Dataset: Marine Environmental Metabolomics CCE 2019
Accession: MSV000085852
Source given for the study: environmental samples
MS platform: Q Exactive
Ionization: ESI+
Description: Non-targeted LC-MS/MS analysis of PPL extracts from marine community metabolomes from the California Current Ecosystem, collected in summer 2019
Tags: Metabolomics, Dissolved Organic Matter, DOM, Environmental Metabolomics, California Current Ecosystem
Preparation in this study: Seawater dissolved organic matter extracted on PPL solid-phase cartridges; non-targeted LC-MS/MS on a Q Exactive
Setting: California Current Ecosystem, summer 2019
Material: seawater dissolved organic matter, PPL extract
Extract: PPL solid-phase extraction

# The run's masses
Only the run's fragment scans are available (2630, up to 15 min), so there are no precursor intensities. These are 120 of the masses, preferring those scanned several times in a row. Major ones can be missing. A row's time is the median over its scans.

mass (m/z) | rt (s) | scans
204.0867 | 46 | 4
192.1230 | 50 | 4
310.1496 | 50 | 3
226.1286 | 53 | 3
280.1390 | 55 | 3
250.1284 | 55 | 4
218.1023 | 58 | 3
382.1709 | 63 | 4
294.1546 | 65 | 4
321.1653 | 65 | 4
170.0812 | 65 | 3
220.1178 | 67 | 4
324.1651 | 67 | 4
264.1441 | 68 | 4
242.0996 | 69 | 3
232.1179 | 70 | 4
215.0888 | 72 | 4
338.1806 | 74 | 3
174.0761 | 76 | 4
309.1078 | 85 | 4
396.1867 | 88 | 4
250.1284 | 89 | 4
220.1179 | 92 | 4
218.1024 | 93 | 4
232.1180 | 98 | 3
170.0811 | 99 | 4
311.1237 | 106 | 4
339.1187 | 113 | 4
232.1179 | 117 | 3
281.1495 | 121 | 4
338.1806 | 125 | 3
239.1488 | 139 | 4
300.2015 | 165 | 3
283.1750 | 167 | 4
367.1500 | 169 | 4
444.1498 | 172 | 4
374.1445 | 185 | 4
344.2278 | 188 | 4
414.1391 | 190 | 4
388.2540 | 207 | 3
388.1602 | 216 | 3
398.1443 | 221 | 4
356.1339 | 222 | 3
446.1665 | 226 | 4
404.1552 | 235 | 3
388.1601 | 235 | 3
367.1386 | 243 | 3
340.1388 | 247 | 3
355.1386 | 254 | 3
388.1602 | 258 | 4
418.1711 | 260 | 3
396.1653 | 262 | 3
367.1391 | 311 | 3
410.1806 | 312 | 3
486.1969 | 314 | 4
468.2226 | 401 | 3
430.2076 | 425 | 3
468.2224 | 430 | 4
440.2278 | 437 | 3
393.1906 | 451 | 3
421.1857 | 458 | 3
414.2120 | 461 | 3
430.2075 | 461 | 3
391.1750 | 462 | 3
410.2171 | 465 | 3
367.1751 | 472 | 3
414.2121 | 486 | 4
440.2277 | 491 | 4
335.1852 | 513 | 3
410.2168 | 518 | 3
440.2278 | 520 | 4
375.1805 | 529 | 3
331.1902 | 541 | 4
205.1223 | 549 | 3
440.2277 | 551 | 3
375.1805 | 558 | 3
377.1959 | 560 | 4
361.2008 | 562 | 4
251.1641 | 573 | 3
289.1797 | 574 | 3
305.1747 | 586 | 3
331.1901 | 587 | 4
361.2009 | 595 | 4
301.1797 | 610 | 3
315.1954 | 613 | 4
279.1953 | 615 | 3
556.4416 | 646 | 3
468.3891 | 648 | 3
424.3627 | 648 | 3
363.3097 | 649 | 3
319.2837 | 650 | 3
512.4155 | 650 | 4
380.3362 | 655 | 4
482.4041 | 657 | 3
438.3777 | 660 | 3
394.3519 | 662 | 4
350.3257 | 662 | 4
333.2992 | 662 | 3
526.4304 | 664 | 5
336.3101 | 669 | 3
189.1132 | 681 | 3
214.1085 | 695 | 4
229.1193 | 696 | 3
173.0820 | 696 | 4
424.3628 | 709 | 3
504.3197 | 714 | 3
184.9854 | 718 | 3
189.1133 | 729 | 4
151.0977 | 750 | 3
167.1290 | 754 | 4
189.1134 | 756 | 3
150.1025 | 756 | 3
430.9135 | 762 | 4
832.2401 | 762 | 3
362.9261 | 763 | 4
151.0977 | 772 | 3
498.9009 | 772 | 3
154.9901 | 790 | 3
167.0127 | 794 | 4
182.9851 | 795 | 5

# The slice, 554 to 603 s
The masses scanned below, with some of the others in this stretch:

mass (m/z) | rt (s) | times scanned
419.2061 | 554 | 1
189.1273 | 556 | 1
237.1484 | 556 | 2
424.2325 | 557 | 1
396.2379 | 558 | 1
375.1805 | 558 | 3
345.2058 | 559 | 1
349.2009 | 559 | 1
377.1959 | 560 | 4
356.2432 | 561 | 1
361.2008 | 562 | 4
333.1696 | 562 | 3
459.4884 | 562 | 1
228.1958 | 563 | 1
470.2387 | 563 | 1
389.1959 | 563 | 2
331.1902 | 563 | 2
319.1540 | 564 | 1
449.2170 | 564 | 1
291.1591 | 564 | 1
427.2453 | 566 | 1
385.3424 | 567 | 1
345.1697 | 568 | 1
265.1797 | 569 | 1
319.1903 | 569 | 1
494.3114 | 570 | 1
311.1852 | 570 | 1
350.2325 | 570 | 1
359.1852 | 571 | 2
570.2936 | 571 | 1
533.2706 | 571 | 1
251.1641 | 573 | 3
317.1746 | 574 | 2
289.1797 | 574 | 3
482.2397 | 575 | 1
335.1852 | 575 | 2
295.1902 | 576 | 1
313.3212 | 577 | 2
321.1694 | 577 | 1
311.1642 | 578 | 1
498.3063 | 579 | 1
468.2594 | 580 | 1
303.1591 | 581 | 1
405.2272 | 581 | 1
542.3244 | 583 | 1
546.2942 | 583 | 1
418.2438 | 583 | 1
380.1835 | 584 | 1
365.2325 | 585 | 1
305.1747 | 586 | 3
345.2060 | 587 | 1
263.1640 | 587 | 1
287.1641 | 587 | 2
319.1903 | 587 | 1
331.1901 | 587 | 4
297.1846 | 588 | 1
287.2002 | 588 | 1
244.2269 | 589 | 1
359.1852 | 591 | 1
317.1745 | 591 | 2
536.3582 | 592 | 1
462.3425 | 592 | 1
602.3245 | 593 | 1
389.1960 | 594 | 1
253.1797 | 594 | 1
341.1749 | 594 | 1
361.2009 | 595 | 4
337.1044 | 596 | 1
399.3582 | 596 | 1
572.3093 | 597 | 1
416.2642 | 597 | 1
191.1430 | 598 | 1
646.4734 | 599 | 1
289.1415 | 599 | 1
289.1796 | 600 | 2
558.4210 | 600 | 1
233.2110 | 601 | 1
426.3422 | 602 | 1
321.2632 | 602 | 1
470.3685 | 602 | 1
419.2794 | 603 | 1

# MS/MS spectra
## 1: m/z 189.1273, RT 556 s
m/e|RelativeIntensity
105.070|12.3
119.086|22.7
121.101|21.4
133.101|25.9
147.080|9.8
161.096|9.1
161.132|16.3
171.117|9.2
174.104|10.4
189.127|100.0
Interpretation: Composition C13H17O+; not identified further. Estimated probability 1.00.
Assigned peaks: 105.070 = C8H9+ loss of C5H8O | 119.086 = C9H11+ loss of C4H6O | 121.101 = C9H13+ loss of C4H4O | 133.101 = C10H13+ loss of C3H4O | 147.080 = C10H11O+ loss of C3H6 | 161.096 = C11H13O+ loss of C2H4 | 161.132 = C12H17+ loss of CO | 171.117 = C13H15+ loss of H2O | 174.104 = C12H14O+• | 189.127 = precursor

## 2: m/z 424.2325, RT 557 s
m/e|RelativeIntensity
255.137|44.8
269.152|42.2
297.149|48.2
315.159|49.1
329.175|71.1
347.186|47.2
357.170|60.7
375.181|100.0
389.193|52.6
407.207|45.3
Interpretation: Likely formula C22H30O7 ([M+NH4]+, ion C22H34NO7+). Estimated probability 0.93.
Assigned peaks: 297.149 = C19H21O3+ | 315.159 = C19H23O4+ | 329.175 = C20H25O4+ | 347.186 = C20H27O5+ loss of C2H7NO2 | 357.170 = C21H25O5+ | 375.181 = C21H27O6+ | 407.207 = C22H31O7+ loss of NH3

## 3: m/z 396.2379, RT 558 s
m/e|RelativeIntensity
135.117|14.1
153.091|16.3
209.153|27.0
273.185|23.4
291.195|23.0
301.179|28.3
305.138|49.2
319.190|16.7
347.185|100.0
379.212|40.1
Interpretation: Likely formula C21H30O6 ([M+NH4]+, ion C21H34NO6+). Estimated probability 0.99.
Assigned peaks: 135.117 = C10H15+ | 153.091 = C9H13O2+ | 209.153 = C13H21O2+ | 273.185 = C18H25O2+ | 291.195 = C18H27O3+ | 319.190 = C19H27O4+ loss of C2H7NO2 | 347.185 = C20H27O5+ | 379.212 = C21H31O6+ loss of NH3

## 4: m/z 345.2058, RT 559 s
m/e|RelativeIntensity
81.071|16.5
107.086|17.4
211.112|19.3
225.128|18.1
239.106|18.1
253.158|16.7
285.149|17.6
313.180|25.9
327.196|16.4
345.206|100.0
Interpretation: Composition C21H29O4+; not identified further. Estimated probability 1.00.
Assigned peaks: 81.071 = C6H9+ | 107.086 = C8H11+ | 211.112 = C15H15O+ | 225.128 = C16H17O+ | 285.149 = C18H21O3+ loss of C3H8O | 313.180 = C20H25O3+ loss of CH4O | 327.196 = C21H27O3+ loss of H2O | 345.206 = precursor

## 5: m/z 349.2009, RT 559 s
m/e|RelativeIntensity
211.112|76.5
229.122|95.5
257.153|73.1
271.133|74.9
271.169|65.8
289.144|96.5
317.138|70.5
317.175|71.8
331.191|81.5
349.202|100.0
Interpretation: Composition C20H29O5+; not identified further. Estimated probability 1.00.
Assigned peaks: 229.122 = C15H17O2+ | 257.153 = C17H21O2+ loss of C3H8O3 | 271.133 = C17H19O3+ | 271.169 = C18H23O2+ loss of C2H6O3 | 289.144 = C17H21O4+ loss of C3H8O | 317.175 = C19H25O4+ loss of CH4O | 331.191 = C20H27O4+ loss of H2O | 349.202 = precursor

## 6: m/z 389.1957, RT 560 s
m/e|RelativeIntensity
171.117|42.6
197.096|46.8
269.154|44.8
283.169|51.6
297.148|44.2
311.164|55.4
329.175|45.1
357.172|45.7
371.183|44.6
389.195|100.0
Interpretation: Composition C22H29O6+; not identified further. Estimated probability 0.99.
Assigned peaks: 171.117 = C13H15+ | 197.096 = C14H13O+ | 269.154 = C18H21O2+ | 283.169 = C19H23O2+ | 297.148 = C19H21O3+ loss of C3H8O3 | 311.164 = C20H23O3+ loss of C2H6O3 | 329.175 = C20H25O4+ loss of C2H4O2 | 357.172 = C21H25O5+ loss of CH4O | 389.195 = precursor

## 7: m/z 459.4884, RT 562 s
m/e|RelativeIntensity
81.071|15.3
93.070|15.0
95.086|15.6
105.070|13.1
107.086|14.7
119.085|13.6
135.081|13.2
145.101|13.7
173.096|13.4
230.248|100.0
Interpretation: Best ion formula, uncertain: C28H63N2O2+. A better scan would help confirm this. Estimated probability 0.76.
Assigned peaks: 81.071 = C6H9+ | 93.070 = C7H9+ | 95.086 = C7H11+ | 107.086 = C8H11+ | 230.248 = C14H32NO+

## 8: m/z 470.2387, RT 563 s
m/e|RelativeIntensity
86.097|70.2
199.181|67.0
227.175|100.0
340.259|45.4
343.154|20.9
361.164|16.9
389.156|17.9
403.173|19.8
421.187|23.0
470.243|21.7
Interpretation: Best ion formula, uncertain: C23H36NO9+. Estimated probability 0.79.
Assigned peaks: 343.154 = C20H23O5+ | 421.187 = C22H29O8+ | 470.243 = precursor

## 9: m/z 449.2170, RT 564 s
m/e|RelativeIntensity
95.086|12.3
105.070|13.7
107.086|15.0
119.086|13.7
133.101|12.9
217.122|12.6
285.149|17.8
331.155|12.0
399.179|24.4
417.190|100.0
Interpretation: Likely formula C24H32O8 ([M+H]+, ion C24H33O8+). Estimated probability 0.85.
Assigned peaks: 95.086 = C7H11+ | 105.070 = C8H9+ | 107.086 = C8H11+ | 119.086 = C9H11+ | 133.101 = C10H13+ | 217.122 = C14H17O2+ | 285.149 = C18H21O3+ | 331.155 = C19H23O5+ | 417.190 = C23H29O7+ loss of CH4O

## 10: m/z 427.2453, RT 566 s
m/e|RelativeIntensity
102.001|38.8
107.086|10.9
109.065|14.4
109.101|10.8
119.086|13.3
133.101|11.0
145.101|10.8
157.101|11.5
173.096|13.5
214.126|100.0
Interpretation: The ion at 214.126 would be the monomer if this is a proton-bound dimer. Tentative formulas, best first: C22H39N2O2S2+ 0.16. Small ions: 157.101 C12H13+, 145.101 C11H13+, 133.101 C10H13+, 119.086 C9H11+, 109.101 C8H13+, 109.065 C7H9O+, 107.086 C8H11+.

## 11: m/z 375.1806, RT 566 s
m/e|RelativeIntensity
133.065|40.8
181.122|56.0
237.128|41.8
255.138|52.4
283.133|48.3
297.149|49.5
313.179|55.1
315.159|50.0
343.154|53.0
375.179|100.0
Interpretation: Best ion formula, uncertain: C21H27O6+. Estimated probability 0.72.
Assigned peaks: 133.065 = C9H9O+ | 181.122 = C11H17O2+ | 237.128 = C17H17O+ | 255.138 = C17H19O2+ | 283.133 = C18H19O3+ loss of C3H8O3 | 297.149 = C19H21O3+ loss of C2H6O3 | 313.179 = C20H25O3+ loss of CH2O3 | 315.159 = C19H23O4+ loss of C2H4O2 | 343.154 = C20H23O5+ loss of CH4O | 375.179 = precursor

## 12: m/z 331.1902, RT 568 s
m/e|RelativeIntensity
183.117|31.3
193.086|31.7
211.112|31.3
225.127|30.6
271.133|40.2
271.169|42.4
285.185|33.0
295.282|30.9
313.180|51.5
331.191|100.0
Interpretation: Composition C20H27O4+; not identified further. Estimated probability 1.00.
Assigned peaks: 183.117 = C14H15+ | 193.086 = C11H13O3+ | 211.112 = C15H15O+ | 225.127 = C16H17O+ | 271.133 = C17H19O3+ loss of C3H8O | 271.169 = C18H23O2+ loss of C2H4O2 | 285.185 = C19H25O2+ loss of CH2O2 | 313.180 = C20H25O3+ loss of H2O | 331.191 = precursor

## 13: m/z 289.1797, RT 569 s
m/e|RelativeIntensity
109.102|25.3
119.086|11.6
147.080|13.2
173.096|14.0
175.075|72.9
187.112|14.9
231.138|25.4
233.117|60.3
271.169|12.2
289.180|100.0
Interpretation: Composition C18H25O3+; not identified further. Estimated probability 1.00. Class: Prenol lipids.
Assigned peaks: 109.102 = C8H13+ | 119.086 = C9H11+ | 147.080 = C10H11O+ | 175.075 = C11H11O2+ | 187.112 = C13H15O+ | 231.138 = C15H19O2+ loss of C3H6O | 233.117 = C14H17O3+ loss of C4H8 | 271.169 = C18H23O2+ loss of H2O | 289.180 = precursor

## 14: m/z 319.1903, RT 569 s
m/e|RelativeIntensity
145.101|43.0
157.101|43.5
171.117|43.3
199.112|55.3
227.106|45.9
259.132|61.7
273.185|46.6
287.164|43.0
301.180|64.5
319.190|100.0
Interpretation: Composition C19H27O4+; not identified further. Estimated probability 1.00.
Assigned peaks: 145.101 = C11H13+ | 157.101 = C12H13+ | 171.117 = C13H15+ | 199.112 = C14H15O+ | 259.132 = C16H19O3+ loss of C3H8O | 273.185 = C18H25O2+ loss of CH2O2 | 287.164 = C18H23O3+ loss of CH4O | 301.180 = C19H25O3+ loss of H2O | 319.190 = precursor

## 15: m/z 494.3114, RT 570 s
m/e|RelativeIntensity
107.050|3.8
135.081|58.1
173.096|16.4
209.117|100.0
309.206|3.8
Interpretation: [M+NH4]+ of C27H40O7, probably CCCCOCCOCC(O)COc1ccc(C(C)(C)c2ccc(OCC(O)CO)cc2)cc1. Estimated probability 0.76. Class: Benzene and substituted derivatives.
Assigned peaks: 135.081 = C9H11O+ | 209.117 = C12H17O3+
Chance of each structure for C27H40O7 [M+NH4]+: CCCCOCCOCC(O)COc1ccc(C(C)(C)c2ccc(OCC(O)CO)cc2)cc1, p=76% | not listed, p=24%

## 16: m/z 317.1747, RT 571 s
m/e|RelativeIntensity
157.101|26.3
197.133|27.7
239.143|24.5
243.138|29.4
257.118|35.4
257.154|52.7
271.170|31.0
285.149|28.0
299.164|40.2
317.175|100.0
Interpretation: Composition C19H25O4+; not identified further. Estimated probability 1.00.
Assigned peaks: 157.101 = C12H13+ | 197.133 = C15H17+ | 239.143 = C17H19O+ loss of C2H6O3 | 243.138 = C16H19O2+ loss of C3H6O2 | 257.118 = C16H17O3+ loss of C3H8O | 257.154 = C17H21O2+ loss of C2H4O2 | 271.170 = C18H23O2+ loss of CH2O2 | 285.149 = C18H21O3+ loss of CH4O | 299.164 = C19H23O3+ loss of H2O | 317.175 = precursor

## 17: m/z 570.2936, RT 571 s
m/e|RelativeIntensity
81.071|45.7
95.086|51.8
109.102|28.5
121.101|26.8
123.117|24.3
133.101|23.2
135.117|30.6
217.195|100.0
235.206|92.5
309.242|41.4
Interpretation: Likely formula C25H44O11S ([M+NH4]+, ion C25H48NO11S+). Estimated probability 0.87.
Assigned peaks: 81.071 = C6H9+ | 95.086 = C7H11+ | 109.102 = C8H13+ | 121.101 = C9H13+ | 123.117 = C9H15+ | 133.101 = C10H13+ | 135.117 = C10H15+ | 217.195 = C16H25+ | 235.206 = C16H27O+ | 309.242 = C19H33O3+

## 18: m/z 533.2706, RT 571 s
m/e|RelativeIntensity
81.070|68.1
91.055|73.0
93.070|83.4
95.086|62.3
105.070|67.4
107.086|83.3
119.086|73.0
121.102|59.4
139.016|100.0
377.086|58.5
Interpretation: Best ion formula, uncertain: C27H42NaO9+. The call may need more than this one scan. Estimated probability 0.51.
Assigned peaks: 81.070 = C6H9+ | 91.055 = C7H7+ | 93.070 = C7H9+ | 95.086 = C7H11+ | 105.070 = C8H9+ | 107.086 = C8H11+ | 119.086 = C9H11+ | 121.102 = C9H13+ | 377.086 = C16H18NaO9+

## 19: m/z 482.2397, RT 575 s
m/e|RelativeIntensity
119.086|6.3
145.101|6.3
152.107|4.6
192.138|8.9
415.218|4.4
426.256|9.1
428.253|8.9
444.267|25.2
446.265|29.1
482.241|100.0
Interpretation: Best ion formula, uncertain: C24H36NO9+. A better scan would help confirm this.

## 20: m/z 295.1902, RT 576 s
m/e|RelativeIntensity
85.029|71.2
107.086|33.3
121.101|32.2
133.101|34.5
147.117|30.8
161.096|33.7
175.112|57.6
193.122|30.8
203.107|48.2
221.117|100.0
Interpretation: Composition C17H27O4+; not identified further. A better scan would help confirm this. Estimated probability 0.95.
Assigned peaks: 85.029 = C4H5O2+ | 107.086 = C8H11+ | 121.101 = C9H13+ | 133.101 = C10H13+ | 147.117 = C11H15+ | 161.096 = C11H13O+ | 175.112 = C12H15O+ | 193.122 = C12H17O2+

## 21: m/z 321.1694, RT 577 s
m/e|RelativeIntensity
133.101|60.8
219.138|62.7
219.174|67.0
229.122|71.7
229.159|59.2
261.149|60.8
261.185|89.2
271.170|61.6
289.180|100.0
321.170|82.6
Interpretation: Likely formula C18H24O5 ([M+H]+, ion C18H25O5+). Estimated probability 0.70.
Assigned peaks: 133.101 = C10H13+ | 219.138 = C14H19O2+ | 219.174 = C15H23O+ | 229.122 = C15H17O2+ loss of C3H8O3 | 229.159 = C16H21O+ loss of C2H4O4 | 261.149 = C16H21O3+ loss of C2H4O2 | 321.170 = precursor

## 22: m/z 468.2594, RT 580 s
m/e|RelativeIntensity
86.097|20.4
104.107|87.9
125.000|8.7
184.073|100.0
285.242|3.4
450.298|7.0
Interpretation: Tentative formulas, best first: C24H38NO8+ 0.68. Small ions: 104.107 C5H14NO+, 86.097 C5H12N+. Often a marker: 104.107 (choline); isomers are possible.

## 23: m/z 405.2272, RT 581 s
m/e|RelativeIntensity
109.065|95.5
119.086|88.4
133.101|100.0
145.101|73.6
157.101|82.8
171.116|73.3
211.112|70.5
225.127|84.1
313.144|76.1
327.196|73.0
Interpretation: Likely formula C23H32O6 ([M+H]+, ion C23H33O6+). Estimated probability 0.83.
Assigned peaks: 109.065 = C7H9O+ | 119.086 = C9H11+ | 133.101 = C10H13+ | 145.101 = C11H13+ | 157.101 = C12H13+ | 171.116 = C13H15+ | 211.112 = C15H15O+ | 225.127 = C16H17O+ | 327.196 = C21H27O3+ loss of C2H6O3
Chance of each structure for C23H32O6 [M+H]+: C=C(C)C1C2C3(CCC(OCOC)C2(C)C(=O)O3)C2CCC3(O)C(=C)CC12C3O, p=4% | Methylneoquassin, COC1=CC(C)C2CC3OC(OC)CC4C(C)=C(OC)C(=O)C(C2(C)C1=O)C34C, p=4% | COC1=CC(C)C2CC3OC(=O)CC4(O)C(C)C5CCOC5C(C2(C)C1=O)C34C, p=4% | Atranone P, COC1=C(C(C)C)C2CC=C(C)C3OC(=O)CC3C(=O)C(C)CCC2(C)OC1=O, p=4% | not listed, p=84%

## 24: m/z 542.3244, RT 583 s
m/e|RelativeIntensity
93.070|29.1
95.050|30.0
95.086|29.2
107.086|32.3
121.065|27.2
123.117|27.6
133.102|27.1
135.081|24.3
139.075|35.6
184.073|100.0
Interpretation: Composition C28H49NO7P+; not identified further. Estimated probability 0.93. Class: Glycerophospholipids. A better scan would help confirm this.
Assigned peaks: 93.070 = C7H9+ | 95.050 = C6H7O+ | 95.086 = C7H11+ | 107.086 = C8H11+ | 121.065 = C8H9O+ | 123.117 = C9H15+ | 133.102 = C10H13+ | 135.081 = C9H11O+ | 139.075 = C8H11O2+ | 184.073 = C5H15NO4P+

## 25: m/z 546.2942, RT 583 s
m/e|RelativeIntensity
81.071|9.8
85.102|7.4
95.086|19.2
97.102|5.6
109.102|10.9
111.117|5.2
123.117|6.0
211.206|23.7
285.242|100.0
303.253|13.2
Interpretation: A weak lead: SQMG 14:0, C23H44O11S, [M+NH4]+. Estimated probability 0.66.
Assigned peaks: 81.071 = C6H9+ | 85.102 = C6H13+ | 95.086 = C7H11+ | 97.102 = C7H13+ | 109.102 = C8H13+ | 111.117 = C8H15+ | 123.117 = C9H15+ | 211.206 = C14H27O+ | 285.242 = C17H33O3+ | 303.253 = C17H35O4+

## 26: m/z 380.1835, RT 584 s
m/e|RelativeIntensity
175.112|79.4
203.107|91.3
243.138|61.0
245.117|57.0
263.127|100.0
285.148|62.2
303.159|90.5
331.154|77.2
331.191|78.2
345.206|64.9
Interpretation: Likely calcium adduct ion: CaC17H33O5Na+. Estimated probability 0.56.

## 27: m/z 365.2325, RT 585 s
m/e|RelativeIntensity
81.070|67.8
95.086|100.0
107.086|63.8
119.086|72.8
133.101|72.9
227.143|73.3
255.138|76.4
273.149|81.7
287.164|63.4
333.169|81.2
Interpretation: Likely formula C21H32O5 ([M+H]+, ion C21H33O5+). Estimated probability 0.79.
Assigned peaks: 81.070 = C6H9+ | 95.086 = C7H11+ | 107.086 = C8H11+ | 119.086 = C9H11+ | 133.101 = C10H13+ | 287.164 = C18H23O3+

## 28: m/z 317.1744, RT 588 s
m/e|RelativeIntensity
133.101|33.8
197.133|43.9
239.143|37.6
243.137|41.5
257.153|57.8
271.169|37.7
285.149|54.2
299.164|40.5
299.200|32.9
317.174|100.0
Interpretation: Composition C19H25O4+; not identified further. Estimated probability 0.98.
Assigned peaks: 133.101 = C10H13+ | 197.133 = C15H17+ | 239.143 = C17H19O+ loss of C2H6O3 | 271.169 = C18H23O2+ loss of CH2O2 | 285.149 = C18H21O3+ loss of CH4O | 299.164 = C19H23O3+ loss of H2O | 317.174 = precursor

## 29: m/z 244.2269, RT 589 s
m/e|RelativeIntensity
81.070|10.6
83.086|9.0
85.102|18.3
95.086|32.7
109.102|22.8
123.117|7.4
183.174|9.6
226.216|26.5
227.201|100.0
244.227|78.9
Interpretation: Tentatively N-lauroylethanolamine, CCCCCCCCCCCC(=O)NCCO or a related isomer (C14H29NO2, [M+H]+). Estimated probability 0.52. Class: Organonitrogen compounds.
Assigned peaks: 81.070 = C6H9+ | 83.086 = C6H11+ | 85.102 = C6H13+ | 95.086 = C7H11+ | 109.102 = C8H13+ | 123.117 = C9H15+ | 183.174 = C12H23O+ loss of C2H7NO | 226.216 = C14H28NO+ loss of H2O | 227.201 = C14H27O2+ loss of NH3 | 244.227 = precursor

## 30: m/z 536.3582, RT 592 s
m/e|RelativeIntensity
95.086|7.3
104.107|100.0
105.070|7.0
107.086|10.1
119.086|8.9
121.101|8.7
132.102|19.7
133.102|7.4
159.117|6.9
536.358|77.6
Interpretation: Likely LDGCC 20:5, CCC=CCC=CCC=CCC=CCC=CCCCC(=O)OCC(O)COC(OCC[N+](C)(C)C)C(=O)[O-] or a close isomer (C30H49NO7, [M+H]+). Estimated probability 0.74.
Assigned peaks: 95.086 = C7H11+ | 104.107 = C5H14NO+ | 105.070 = C8H9+ | 107.086 = C8H11+ | 119.086 = C9H11+ | 121.101 = C9H13+ | 132.102 = C6H14NO2+ | 133.102 = C10H13+ | 159.117 = C12H15+ | 536.358 = precursor
Chance of each structure for C30H49NO7 [M+H]+: LDGCC 20:5, CCC=CCC=CCC=CCC=CCC=CCCCC(=O)OCC(O)COC(OCC[N+](C)(C)C)C(=O)[O-], p=23% | not listed, p=77%

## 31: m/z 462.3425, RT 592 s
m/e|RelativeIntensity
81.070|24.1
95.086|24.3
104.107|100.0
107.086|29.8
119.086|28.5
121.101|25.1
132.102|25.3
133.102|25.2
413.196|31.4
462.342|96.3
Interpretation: Likely LDGCC 14:0, CCCCCCCCCCCCCC(=O)OCC(O)COC(OCC[N+](C)(C)C)C(=O)[O-] or a close isomer (C24H47NO7, [M+H]+). A better scan would help confirm this. Estimated probability 0.77.
Assigned peaks: 81.070 = C6H9+ | 95.086 = C7H11+ | 104.107 = C5H14NO+ | 107.086 = C8H11+ | 119.086 = C9H11+ | 121.101 = C9H13+ | 132.102 = C6H14NO2+ | 133.102 = C10H13+ | 462.342 = precursor
Chance of each structure for C24H47NO7 [M+H]+: LDGCC 14:0, CCCCCCCCCCCCCC(=O)OCC(O)COC(OCC[N+](C)(C)C)C(=O)[O-], p=27% | not listed, p=73%

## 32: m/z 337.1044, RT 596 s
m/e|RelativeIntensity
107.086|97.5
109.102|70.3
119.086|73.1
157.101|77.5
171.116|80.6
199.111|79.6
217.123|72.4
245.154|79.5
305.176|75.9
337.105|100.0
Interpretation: Likely formula C18H18O5 ([M+Na]+, ion C18H18NaO5+). This ion alone may not settle the call. Estimated probability 0.80.
Assigned peaks: 107.086 = C8H11+ | 109.102 = C8H13+ | 119.086 = C9H11+ | 157.101 = C12H13+ | 171.116 = C13H15+ | 199.111 = C14H15O+ | 217.123 = C14H17O2+ | 337.105 = precursor

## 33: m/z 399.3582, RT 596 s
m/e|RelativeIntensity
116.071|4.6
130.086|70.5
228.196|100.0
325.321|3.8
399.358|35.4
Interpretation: Likely formula C23H46N2O3 ([M+H]+, ion C23H47N2O3+). Estimated probability 0.96. Class: Carboxylic acids and derivatives.
Assigned peaks: 116.071 = C5H10NO2+ | 130.086 = C6H12NO2+ | 228.196 = C13H26NO2+ | 399.358 = precursor

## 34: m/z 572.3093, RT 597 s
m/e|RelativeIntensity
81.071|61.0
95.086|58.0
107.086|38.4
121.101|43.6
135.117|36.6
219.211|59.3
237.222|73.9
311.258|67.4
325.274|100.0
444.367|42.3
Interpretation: Best ion formula, uncertain: C25H50NO11S+. Estimated probability 0.67.
Assigned peaks: 81.071 = C6H9+ | 95.086 = C7H11+ | 107.086 = C8H11+ | 121.101 = C9H13+ | 135.117 = C10H15+ | 219.211 = C16H27+ | 237.222 = C16H29O+ | 311.258 = C19H35O3+ | 325.274 = C20H37O3+

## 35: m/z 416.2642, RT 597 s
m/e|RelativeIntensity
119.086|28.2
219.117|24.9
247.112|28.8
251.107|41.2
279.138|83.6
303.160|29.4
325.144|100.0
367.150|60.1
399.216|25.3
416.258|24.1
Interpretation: Best ion formula, uncertain: C21H38NO7+. A better scan would help confirm this. Much of the strong signal is not assigned to this ion.

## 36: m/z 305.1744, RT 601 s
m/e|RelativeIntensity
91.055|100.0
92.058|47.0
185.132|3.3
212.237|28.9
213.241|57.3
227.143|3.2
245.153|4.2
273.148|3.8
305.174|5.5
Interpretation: Best ion formula, uncertain: C18H25O4+.

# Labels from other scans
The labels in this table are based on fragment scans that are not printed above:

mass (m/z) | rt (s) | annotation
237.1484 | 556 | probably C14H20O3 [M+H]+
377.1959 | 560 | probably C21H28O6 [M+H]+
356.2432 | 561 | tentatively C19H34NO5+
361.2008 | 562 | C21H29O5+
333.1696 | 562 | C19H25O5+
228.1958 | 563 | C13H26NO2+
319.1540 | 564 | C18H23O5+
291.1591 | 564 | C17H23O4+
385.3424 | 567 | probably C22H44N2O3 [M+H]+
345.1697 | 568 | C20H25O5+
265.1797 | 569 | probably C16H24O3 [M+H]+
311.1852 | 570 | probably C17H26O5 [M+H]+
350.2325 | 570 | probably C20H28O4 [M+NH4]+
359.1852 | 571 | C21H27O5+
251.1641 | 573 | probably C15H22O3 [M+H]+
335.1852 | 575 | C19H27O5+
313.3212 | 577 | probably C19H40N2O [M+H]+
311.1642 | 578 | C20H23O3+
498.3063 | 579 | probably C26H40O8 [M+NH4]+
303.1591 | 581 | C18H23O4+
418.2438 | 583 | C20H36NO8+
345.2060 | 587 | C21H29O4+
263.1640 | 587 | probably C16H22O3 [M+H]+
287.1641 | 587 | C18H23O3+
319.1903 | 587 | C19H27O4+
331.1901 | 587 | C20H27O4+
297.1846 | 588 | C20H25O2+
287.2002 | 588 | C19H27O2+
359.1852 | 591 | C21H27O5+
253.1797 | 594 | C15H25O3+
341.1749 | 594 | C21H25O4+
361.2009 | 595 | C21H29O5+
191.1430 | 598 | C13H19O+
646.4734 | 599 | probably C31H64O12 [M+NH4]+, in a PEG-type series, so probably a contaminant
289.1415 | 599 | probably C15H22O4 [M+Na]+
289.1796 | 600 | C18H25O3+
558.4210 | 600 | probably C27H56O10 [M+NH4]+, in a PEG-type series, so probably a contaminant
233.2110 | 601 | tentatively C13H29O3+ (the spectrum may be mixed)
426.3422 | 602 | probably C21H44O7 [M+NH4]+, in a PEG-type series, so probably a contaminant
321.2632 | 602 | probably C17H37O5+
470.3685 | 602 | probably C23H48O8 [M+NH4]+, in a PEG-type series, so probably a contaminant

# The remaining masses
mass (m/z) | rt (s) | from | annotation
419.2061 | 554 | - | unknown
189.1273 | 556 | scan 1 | C13H17O+
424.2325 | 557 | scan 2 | probably C22H30O7 [M+NH4]+
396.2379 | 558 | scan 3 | probably C21H30O6 [M+NH4]+
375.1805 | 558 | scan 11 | tentatively C21H27O6+
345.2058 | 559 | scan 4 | C21H29O4+
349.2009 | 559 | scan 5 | C20H29O5+
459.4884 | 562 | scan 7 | tentatively C28H63N2O2+
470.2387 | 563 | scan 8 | tentatively C23H36NO9+
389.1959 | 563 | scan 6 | C22H29O6+
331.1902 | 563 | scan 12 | C20H27O4+
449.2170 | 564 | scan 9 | probably C24H32O8 [M+H]+
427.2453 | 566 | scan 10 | unknown
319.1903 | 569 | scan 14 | C19H27O4+
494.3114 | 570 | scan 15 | likely CCCCOCCOCC(O)COc1ccc(C(C)(C)c2ccc(OCC(O)CO)cc2)cc1, C27H40O7 [M+NH4]+, usually a lab contaminant
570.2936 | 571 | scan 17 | probably C25H44O11S [M+NH4]+
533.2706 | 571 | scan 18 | tentatively C27H42NaO9+
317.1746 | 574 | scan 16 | C19H25O4+
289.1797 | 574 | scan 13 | C18H25O3+
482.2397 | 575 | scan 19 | tentatively C24H36NO9+
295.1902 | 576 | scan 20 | probably C17H27O4+
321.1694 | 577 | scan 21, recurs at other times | probably C18H24O5 [M+H]+ (perhaps background, or a peak's tail)
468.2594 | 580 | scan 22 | unknown
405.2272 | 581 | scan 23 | probably C23H32O6 [M+H]+
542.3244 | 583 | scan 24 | probably C28H49NO7P+
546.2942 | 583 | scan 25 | tentatively SQMG 14:0, C23H44O11S [M+NH4]+
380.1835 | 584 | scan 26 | probably a calcium adduct ion
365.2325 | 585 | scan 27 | probably C21H32O5 [M+H]+
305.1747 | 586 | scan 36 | tentatively C18H25O4+
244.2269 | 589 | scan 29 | tentatively N-lauroylethanolamine or an isomer, C14H29NO2 [M+H]+
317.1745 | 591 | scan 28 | C19H25O4+
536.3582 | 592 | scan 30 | likely LDGCC 20:5 or an isomer, C30H49NO7 [M+H]+
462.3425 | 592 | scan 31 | likely LDGCC 14:0 or an isomer, C24H47NO7 [M+H]+
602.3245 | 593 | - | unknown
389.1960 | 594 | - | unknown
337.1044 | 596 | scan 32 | probably C18H18O5 [M+Na]+
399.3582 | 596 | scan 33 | probably C23H46N2O3 [M+H]+
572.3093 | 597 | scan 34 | tentatively C25H50NO11S+
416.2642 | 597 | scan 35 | tentatively C21H38NO7+ (the spectrum may be mixed)
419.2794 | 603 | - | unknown